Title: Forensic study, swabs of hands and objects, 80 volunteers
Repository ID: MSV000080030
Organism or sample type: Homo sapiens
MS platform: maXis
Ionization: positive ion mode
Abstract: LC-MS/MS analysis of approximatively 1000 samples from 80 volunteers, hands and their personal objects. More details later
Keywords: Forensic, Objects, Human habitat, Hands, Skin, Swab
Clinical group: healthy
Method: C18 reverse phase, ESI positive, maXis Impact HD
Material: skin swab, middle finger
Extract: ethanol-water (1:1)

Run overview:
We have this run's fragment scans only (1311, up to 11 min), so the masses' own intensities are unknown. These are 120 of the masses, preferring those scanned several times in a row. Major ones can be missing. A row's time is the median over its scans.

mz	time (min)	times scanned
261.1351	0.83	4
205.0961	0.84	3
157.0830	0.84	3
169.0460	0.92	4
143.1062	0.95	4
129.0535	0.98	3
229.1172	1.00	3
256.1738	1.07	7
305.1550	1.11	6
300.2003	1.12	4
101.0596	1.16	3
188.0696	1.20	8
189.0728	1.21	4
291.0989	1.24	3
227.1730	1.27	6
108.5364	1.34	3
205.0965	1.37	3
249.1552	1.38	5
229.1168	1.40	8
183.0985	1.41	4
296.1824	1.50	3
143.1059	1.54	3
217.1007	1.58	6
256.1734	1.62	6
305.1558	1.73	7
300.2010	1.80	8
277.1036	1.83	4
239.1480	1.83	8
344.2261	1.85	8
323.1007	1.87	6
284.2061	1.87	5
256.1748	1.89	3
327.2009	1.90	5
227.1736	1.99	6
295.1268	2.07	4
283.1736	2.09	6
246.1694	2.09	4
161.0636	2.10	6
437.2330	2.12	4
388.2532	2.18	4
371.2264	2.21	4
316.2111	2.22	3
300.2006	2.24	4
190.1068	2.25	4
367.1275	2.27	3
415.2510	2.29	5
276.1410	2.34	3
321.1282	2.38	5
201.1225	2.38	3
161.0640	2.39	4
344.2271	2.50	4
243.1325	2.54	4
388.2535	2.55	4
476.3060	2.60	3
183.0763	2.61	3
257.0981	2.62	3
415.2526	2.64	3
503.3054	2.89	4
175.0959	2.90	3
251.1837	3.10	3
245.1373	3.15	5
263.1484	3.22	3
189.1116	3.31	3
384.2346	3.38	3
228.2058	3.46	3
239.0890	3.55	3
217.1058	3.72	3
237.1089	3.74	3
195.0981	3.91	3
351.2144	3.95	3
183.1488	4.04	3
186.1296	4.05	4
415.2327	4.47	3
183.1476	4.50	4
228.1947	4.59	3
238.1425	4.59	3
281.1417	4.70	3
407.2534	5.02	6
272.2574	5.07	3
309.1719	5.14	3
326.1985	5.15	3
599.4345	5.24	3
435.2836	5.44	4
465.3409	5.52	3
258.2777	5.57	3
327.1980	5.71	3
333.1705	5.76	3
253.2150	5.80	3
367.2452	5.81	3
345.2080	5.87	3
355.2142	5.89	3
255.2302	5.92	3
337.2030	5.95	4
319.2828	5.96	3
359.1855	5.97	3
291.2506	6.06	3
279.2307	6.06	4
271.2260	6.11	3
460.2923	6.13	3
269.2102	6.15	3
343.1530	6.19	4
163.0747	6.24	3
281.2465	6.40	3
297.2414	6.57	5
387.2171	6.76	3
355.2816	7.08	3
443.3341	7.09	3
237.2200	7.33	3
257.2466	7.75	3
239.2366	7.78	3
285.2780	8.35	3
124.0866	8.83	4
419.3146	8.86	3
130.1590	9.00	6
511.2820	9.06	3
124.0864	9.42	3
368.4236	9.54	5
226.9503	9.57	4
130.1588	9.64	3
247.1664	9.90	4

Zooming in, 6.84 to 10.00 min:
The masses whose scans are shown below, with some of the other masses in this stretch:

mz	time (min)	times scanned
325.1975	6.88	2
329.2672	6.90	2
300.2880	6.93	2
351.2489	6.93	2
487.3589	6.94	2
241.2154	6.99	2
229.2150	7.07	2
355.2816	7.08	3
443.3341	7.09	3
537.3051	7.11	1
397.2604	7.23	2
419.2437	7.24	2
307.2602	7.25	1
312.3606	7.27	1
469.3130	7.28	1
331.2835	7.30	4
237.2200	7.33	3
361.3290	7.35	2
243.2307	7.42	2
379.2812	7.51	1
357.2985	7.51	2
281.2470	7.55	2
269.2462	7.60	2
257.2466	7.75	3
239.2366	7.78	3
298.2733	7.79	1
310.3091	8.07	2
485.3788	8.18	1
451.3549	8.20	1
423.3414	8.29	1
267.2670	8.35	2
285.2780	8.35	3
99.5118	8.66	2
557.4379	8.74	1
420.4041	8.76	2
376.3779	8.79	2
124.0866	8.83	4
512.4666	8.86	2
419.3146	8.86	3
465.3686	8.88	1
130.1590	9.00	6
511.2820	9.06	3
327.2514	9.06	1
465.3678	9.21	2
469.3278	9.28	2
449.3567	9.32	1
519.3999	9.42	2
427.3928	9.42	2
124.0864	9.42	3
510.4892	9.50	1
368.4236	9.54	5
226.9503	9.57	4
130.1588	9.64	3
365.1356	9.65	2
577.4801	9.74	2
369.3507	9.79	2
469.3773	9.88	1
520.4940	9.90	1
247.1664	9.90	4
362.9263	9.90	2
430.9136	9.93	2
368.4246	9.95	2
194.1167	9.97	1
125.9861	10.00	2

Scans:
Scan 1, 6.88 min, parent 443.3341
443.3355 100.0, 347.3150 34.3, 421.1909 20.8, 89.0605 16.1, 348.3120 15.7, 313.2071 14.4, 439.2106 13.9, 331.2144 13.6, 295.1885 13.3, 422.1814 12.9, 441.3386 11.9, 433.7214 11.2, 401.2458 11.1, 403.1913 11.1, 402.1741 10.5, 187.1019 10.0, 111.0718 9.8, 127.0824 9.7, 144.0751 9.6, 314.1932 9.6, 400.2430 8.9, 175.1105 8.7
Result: By mass alone: 89.0605 C4H9O2+.

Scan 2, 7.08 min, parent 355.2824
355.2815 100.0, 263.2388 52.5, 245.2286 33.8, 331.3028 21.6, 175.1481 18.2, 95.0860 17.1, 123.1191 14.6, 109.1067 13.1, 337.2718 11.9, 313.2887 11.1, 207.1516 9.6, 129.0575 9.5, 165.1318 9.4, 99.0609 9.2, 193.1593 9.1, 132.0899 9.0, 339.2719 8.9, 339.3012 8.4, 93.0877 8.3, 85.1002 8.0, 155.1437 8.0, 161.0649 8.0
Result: Ion formula C21H39O4+; adduct and structure open.

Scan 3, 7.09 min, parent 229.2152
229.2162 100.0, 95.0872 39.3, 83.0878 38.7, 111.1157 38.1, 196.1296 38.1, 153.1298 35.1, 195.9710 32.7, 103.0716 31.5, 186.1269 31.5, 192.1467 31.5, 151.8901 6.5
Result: Ion formula probably C14H29O2+. Some main peaks are unassigned, so the spectrum may be mixed.

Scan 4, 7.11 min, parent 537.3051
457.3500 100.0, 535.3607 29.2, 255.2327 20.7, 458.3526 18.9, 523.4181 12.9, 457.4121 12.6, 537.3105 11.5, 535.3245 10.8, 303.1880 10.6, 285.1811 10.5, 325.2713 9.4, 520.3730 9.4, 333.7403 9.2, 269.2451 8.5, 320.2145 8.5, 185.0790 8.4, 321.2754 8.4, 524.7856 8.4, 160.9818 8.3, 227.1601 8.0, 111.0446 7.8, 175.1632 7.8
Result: Tentatively CCCCCCCCCCCCCCOCCOCCOCCOCCOCCOS(=O)(=O)O or a related isomer (C24H50O9S, [M+Na]+). (p = 0.51). Class: Organic sulfuric acids and derivatives. Another ion of the same compound would help confirm this.
Annotated peaks:
111.0446 = C6H7O2+
227.1601 = C11H24NaO3+
255.2327 = C16H31O2+
269.2451 = C17H33O2+
321.2754 = C19H38NaO2+
325.2713 = C18H38NaO3+
457.3500 = C24H50NaO6+ (SO3 lost)
537.3105 = C24H50NaO9S+ (precursor)

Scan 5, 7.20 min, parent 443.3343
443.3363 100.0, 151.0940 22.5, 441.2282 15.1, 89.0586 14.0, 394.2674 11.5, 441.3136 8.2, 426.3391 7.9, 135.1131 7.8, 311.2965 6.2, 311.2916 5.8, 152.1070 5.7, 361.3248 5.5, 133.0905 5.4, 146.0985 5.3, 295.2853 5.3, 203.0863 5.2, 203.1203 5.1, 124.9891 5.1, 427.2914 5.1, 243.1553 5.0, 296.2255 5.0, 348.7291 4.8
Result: Ion formula probably C23H48NaO6+. Another ion of the same compound would help confirm this.

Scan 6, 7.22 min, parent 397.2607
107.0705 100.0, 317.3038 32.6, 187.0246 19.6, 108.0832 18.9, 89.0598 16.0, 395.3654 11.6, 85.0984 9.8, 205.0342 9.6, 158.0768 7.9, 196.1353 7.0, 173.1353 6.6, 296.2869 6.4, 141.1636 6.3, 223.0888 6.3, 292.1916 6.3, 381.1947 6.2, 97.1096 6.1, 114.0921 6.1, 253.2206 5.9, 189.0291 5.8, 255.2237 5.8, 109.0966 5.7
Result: Ion formula probably C19H41O6S+. (p = 0.79).
Annotated peaks:
89.0598 = C4H9O2+
107.0705 = C4H11O3+
141.1636 = C10H21+
173.1353 = C10H21S+
317.3038 = C19H41O3+ (SO3 lost)
Chance of each structure for C19H40O6S [M+H]+:
0.20 CCCCCCCCCCCC(CCS(=O)(=O)O)COCCOCCO
0.10 CCCCCCC(CCCC)COCCOCCOCCCS(=O)(=O)O
0.08 2-[2-(2-dodecoxyethoxy)ethoxy]ethyl methanesulfonate, CCCCCCCCCCCCOCCOCCOCCOS(C)(=O)=O
0.05 2-(2-pentadecoxyethoxy)ethyl hydrogen sulfate, CCCCCCCCCCCCCCCOCCOCCOS(=O)(=O)O
0.57 other

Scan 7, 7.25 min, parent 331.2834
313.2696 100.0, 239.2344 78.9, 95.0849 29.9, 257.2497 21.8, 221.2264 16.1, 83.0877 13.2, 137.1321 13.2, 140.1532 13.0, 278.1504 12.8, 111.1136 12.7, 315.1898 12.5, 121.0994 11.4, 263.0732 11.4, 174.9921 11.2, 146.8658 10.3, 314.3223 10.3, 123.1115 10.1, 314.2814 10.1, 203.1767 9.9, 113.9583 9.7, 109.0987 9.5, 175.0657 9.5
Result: Ion formula C19H39O4+; adduct and structure open. A better scan would help confirm this.

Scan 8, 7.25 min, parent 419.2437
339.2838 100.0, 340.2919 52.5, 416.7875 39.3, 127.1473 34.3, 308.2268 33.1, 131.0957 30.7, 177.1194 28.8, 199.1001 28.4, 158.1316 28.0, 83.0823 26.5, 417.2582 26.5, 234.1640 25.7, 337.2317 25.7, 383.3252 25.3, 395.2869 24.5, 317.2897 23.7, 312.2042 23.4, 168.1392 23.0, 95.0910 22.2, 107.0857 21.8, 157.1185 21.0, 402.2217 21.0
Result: Ion formula probably C19H40NaO6S+. Another ion of the same compound would help confirm this. Some main peaks are unassigned, so the spectrum may be mixed.

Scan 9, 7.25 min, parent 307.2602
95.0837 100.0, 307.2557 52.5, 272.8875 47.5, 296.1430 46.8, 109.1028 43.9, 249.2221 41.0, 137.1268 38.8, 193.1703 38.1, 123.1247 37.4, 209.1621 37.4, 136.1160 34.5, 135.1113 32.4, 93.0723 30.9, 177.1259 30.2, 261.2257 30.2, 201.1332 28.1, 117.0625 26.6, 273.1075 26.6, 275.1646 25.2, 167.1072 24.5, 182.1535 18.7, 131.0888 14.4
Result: Unassigned.

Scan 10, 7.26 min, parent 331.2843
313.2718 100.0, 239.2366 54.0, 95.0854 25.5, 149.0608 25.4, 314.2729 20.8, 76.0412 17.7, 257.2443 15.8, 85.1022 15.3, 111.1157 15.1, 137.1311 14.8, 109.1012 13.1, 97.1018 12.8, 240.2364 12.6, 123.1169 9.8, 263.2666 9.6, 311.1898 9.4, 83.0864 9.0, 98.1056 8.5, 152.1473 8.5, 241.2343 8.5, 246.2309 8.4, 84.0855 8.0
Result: Ion formula C19H39O4+; adduct and structure open. (p = 0.98).
Annotated peaks:
83.0864 = C6H11+
95.0854 = C7H11+
97.1018 = C7H13+
109.1012 = C8H13+
111.1157 = C8H15+
123.1169 = C9H15+
137.1311 = C10H17+
239.2366 = C16H31O+ (C3H8O3 lost)
313.2718 = C19H37O3+ (H2O lost)

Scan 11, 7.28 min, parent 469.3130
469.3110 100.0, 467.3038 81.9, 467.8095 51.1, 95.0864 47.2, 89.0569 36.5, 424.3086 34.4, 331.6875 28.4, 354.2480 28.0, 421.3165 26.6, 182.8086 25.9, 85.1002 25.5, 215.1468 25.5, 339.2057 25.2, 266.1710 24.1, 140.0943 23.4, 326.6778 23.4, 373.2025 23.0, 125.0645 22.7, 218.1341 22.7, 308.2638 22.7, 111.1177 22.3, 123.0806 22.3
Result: By mass alone: 123.0806 C8H11O+, 111.1177 C8H15+, 85.1002 C6H13+.

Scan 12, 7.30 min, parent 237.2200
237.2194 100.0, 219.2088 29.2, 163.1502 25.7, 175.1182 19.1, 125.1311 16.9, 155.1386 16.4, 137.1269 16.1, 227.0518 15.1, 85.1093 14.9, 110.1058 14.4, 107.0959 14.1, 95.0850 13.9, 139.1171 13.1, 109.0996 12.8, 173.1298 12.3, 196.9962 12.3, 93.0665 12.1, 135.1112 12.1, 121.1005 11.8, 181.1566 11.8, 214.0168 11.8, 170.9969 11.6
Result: Ion formula C16H29O+; adduct and structure open. Some main peaks are unassigned, so the spectrum may be mixed.

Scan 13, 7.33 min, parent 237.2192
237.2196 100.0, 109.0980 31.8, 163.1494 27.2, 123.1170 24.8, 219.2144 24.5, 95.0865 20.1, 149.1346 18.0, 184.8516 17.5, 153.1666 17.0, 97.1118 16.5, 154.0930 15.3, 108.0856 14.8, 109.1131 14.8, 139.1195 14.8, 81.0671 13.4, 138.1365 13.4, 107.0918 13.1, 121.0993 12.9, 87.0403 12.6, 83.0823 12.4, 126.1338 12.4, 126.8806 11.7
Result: Ion formula probably C16H29O+. Some main peaks are unassigned, so the spectrum may be mixed.

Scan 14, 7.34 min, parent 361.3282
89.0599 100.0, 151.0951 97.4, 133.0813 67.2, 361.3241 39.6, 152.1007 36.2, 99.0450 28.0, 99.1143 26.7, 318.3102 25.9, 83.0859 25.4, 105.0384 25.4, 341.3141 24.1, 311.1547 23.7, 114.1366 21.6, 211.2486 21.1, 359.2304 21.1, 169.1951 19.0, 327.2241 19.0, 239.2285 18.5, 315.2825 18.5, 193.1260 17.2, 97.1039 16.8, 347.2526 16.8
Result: Ion formula probably C21H45O4+. Some main peaks are unassigned, so the spectrum may be mixed.

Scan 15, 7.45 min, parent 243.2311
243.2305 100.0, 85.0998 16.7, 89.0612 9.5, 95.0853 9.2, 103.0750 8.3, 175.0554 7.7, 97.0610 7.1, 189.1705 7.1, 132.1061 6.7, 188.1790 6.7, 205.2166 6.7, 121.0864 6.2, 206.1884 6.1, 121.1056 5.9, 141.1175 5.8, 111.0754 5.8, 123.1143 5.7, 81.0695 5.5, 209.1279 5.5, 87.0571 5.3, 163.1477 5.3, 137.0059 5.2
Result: Ion formula C15H31O2+; adduct and structure open.

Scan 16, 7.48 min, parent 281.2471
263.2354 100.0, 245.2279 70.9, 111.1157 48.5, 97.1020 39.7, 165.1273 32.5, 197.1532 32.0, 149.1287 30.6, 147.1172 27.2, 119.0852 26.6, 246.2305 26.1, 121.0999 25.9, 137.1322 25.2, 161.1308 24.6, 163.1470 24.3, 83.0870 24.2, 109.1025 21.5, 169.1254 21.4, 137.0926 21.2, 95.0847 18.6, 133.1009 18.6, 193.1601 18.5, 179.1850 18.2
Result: Ion formula C18H33O2+; adduct and structure open.

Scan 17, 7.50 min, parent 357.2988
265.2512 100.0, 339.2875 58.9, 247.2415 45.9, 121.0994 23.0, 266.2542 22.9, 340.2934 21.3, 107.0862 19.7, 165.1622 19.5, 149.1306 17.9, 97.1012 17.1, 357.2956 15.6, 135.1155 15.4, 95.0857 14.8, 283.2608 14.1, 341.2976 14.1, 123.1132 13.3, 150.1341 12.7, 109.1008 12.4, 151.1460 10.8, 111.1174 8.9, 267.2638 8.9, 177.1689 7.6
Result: Tentative: MG 18:1 (C21H40O4, [M+H]+). Compound class: monoacylglycerol.
Annotated peaks:
95.0857 = C7H11+
97.1012 = C7H13+
107.0862 = C8H11+
109.1008 = C8H13+
111.1174 = C8H15+
135.1155 = C10H15+
165.1622 = C12H21+
247.2415 = C18H31+
265.2512 = C18H33O+ (C3H8O3 lost)
283.2608 = C18H35O2+ (C3H6O2 lost)
339.2875 = C21H39O3+ (H2O lost)
357.2956 = C21H41O4+ (precursor)

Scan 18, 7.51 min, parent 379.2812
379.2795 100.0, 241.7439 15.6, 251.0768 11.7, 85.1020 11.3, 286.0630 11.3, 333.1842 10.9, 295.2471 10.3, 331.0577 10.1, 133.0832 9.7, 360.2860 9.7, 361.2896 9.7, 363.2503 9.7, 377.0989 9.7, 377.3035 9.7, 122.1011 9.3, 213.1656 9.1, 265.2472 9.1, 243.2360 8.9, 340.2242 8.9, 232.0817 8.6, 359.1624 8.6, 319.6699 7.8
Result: Comes out with scan 17, and the two masses fit one molecule, C21H40O4, as [M+H]+ there and [M+Na]+ here. So this ion is probably C21H40NaO4+.

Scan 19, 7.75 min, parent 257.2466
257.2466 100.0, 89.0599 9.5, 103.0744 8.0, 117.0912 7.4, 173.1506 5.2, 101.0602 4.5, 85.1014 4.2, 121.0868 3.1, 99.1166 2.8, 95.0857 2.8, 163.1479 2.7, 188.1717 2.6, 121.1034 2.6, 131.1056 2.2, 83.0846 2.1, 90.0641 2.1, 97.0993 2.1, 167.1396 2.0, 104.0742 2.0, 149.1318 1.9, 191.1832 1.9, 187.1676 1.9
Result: Ion formula C16H33O2+; adduct and structure open. (p = 1.00). Class: Fatty Acyls.
Annotated peaks:
83.0846 = C6H11+
85.1014 = C6H13+
95.0857 = C7H11+
99.1166 = C7H15+
101.0602 = C5H9O2+
103.0744 = C5H11O2+
117.0912 = C6H13O2+
131.1056 = C7H15O2+
187.1676 = C11H23O2+ (C5H10 lost)
257.2466 = C16H33O2+ (precursor)
Chance of each structure for C16H32O2 [M+H]+:
0.23 Methyl pentadecanoate, CCCCCCCCCCCCCCC(=O)OC
0.77 other

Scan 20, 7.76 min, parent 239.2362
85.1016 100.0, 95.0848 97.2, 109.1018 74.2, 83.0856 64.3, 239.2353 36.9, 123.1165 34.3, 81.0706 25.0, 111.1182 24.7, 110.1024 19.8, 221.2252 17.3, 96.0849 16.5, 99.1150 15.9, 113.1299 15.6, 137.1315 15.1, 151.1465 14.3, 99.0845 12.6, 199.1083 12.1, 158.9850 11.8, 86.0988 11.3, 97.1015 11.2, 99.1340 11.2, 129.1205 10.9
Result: Ion formula C16H31O+; adduct and structure open. (p = 1.00).
Annotated peaks:
81.0706 = C6H9+
83.0856 = C6H11+
85.1016 = C6H13+
95.0848 = C7H11+
97.1015 = C7H13+
109.1018 = C8H13+
123.1165 = C9H15+
137.1315 = C10H17+
221.2252 = C16H29+ (H2O lost)
239.2353 = C16H31O+ (precursor)

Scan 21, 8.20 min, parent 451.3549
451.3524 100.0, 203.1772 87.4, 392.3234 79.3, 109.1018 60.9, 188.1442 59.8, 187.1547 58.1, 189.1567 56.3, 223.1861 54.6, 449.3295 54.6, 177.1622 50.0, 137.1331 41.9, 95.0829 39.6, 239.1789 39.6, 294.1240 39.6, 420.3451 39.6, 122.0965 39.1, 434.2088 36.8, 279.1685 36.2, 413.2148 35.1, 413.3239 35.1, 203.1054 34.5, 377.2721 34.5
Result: Ion formula probably C31H47O2+. Some main peaks are unassigned, so the spectrum may be mixed.

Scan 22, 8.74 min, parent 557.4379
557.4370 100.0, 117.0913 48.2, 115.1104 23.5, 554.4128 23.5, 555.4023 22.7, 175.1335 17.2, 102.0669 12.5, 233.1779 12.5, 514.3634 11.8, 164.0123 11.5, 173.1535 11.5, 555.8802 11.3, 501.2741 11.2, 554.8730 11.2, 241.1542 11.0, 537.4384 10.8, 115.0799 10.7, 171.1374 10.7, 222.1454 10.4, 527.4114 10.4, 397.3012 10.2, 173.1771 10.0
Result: Ion formula probably C30H62NaO7+. Another ion of the same compound would help confirm this.

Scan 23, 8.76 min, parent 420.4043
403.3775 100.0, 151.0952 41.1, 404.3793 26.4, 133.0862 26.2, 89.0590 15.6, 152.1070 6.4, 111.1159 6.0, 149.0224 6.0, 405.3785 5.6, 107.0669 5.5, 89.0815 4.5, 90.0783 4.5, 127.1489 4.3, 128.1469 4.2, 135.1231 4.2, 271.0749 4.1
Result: Likely formula C24H50O4 ([M+NH4]+, ion C24H54NO4+). (p = 0.94).
Annotated peaks:
111.1159 = C8H15+
151.0952 = C6H15O4+
403.3775 = C24H51O4+ (NH3 lost)
Chance of each structure for C24H50O4 [M+NH4]+:
0.50 2-[2-(2-octadecoxyethoxy)ethoxy]ethanol, CCCCCCCCCCCCCCCCCCOCCOCCOCCO
0.03 CC(C)CCCCCCCCCCCCCCCOCCOCCOCCO (in silico)
0.47 other

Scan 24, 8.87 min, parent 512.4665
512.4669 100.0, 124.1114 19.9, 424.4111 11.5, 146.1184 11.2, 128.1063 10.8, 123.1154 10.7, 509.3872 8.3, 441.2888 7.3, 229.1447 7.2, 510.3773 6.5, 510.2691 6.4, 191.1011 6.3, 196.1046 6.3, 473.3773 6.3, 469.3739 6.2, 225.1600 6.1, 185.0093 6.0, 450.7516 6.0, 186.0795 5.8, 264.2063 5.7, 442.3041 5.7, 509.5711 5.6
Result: Ion formula probably C31H62NO4+.

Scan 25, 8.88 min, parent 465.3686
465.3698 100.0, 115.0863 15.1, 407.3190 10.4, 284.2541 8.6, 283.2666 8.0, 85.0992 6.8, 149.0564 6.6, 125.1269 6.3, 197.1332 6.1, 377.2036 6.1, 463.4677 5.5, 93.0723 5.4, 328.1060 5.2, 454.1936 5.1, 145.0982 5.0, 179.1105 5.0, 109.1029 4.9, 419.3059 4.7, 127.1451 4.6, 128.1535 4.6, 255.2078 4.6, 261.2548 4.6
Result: By mass alone: 115.0863 C5H11N2O+.

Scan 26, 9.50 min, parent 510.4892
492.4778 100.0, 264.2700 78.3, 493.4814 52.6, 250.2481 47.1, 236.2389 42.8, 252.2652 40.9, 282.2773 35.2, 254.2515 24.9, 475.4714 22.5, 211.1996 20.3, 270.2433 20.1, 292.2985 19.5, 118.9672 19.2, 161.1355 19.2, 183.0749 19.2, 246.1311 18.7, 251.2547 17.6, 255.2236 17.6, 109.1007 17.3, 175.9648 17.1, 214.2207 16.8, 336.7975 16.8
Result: Level 3: Cer 32:1;O2 | C32H63NO3 | [M+H]+. Sum composition; the individual chains are not resolved.
Annotated peaks:
109.1007 = C8H13+
270.2433 = C16H32NO2+
282.2773 = C18H36NO+
292.2985 = C20H38N+
492.4778 = C32H62NO2+ (H2O lost)

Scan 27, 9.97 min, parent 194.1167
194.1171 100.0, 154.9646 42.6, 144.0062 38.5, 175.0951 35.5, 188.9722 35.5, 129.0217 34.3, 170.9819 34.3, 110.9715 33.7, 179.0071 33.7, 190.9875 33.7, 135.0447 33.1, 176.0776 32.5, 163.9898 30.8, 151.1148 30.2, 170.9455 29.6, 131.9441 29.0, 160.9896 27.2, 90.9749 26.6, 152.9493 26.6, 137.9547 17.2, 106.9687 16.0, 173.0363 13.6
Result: Ion formula probably C11H16NO2+. This spectrum alone may not be enough to confirm it. Some main peaks are unassigned, so the spectrum may be mixed.

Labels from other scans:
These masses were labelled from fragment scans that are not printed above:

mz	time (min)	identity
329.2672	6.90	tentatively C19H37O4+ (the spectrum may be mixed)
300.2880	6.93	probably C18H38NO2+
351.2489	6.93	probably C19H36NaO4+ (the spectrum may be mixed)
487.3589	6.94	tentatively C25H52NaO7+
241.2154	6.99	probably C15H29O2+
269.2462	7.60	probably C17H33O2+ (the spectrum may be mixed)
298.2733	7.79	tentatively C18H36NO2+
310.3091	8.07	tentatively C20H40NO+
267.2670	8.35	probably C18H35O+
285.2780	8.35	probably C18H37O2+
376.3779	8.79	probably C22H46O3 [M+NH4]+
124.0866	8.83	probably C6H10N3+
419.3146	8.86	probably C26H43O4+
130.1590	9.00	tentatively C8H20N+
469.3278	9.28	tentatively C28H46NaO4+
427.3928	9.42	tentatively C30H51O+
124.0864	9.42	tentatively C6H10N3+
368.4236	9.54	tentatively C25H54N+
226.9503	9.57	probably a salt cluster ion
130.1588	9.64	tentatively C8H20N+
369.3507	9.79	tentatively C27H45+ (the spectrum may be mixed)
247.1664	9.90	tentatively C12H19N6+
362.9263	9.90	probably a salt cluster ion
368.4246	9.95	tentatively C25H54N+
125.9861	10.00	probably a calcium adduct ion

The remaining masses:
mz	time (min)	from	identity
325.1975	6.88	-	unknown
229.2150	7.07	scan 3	tentatively C14H29O2+ (the spectrum may be mixed)
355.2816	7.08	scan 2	probably C21H39O4+
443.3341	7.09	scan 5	tentatively C23H48NaO6+
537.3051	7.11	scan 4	tentatively CCCCCCCCCCCCCCOCCOCCOCCOCCOCCOS(=O)(=O)O or an isomer, C24H50O9S [M+Na]+, usually a lab contaminant
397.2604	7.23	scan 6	tentatively C19H41O6S+
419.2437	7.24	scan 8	tentatively C19H40NaO6S+ (the spectrum may be mixed)
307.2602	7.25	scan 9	unknown
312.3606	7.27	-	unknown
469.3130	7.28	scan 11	unknown
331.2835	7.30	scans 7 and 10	probably C19H39O4+
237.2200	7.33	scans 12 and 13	probably C16H29O+ (the spectrum may be mixed)
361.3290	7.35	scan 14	tentatively C21H45O4+ (the spectrum may be mixed)
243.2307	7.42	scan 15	probably C15H31O2+
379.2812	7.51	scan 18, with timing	probably [M+Na]+ of the molecule that gives 357.2985 (tentatively MG 18:1 or an isomer)
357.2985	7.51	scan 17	tentatively MG 18:1 or an isomer, C21H40O4 [M+H]+
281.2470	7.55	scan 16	probably C18H33O2+
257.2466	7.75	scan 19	C16H33O2+
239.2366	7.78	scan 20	C16H31O+
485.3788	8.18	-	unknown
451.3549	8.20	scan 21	tentatively C31H47O2+ (the spectrum may be mixed)
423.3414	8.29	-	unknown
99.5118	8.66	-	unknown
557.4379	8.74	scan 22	tentatively C30H62NaO7+
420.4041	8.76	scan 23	probably C24H50O4 [M+NH4]+
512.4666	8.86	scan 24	tentatively C31H62NO4+
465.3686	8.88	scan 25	unknown
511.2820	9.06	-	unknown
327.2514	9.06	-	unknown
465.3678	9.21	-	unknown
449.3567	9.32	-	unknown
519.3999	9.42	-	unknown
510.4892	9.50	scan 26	Cer 32:1;O2, C32H63NO3 [M+H]+
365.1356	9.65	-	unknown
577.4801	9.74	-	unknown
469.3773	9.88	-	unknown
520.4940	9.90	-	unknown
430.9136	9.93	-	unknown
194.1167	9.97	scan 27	tentatively C11H16NO2+ (the spectrum may be mixed)

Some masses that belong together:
- At 7.51 min, 2 masses probably come from one molecule, tentatively MG 18:1 or an isomer (C21H40O4): 357.2985 [M+H]+ and 379.2812 [M+Na]+.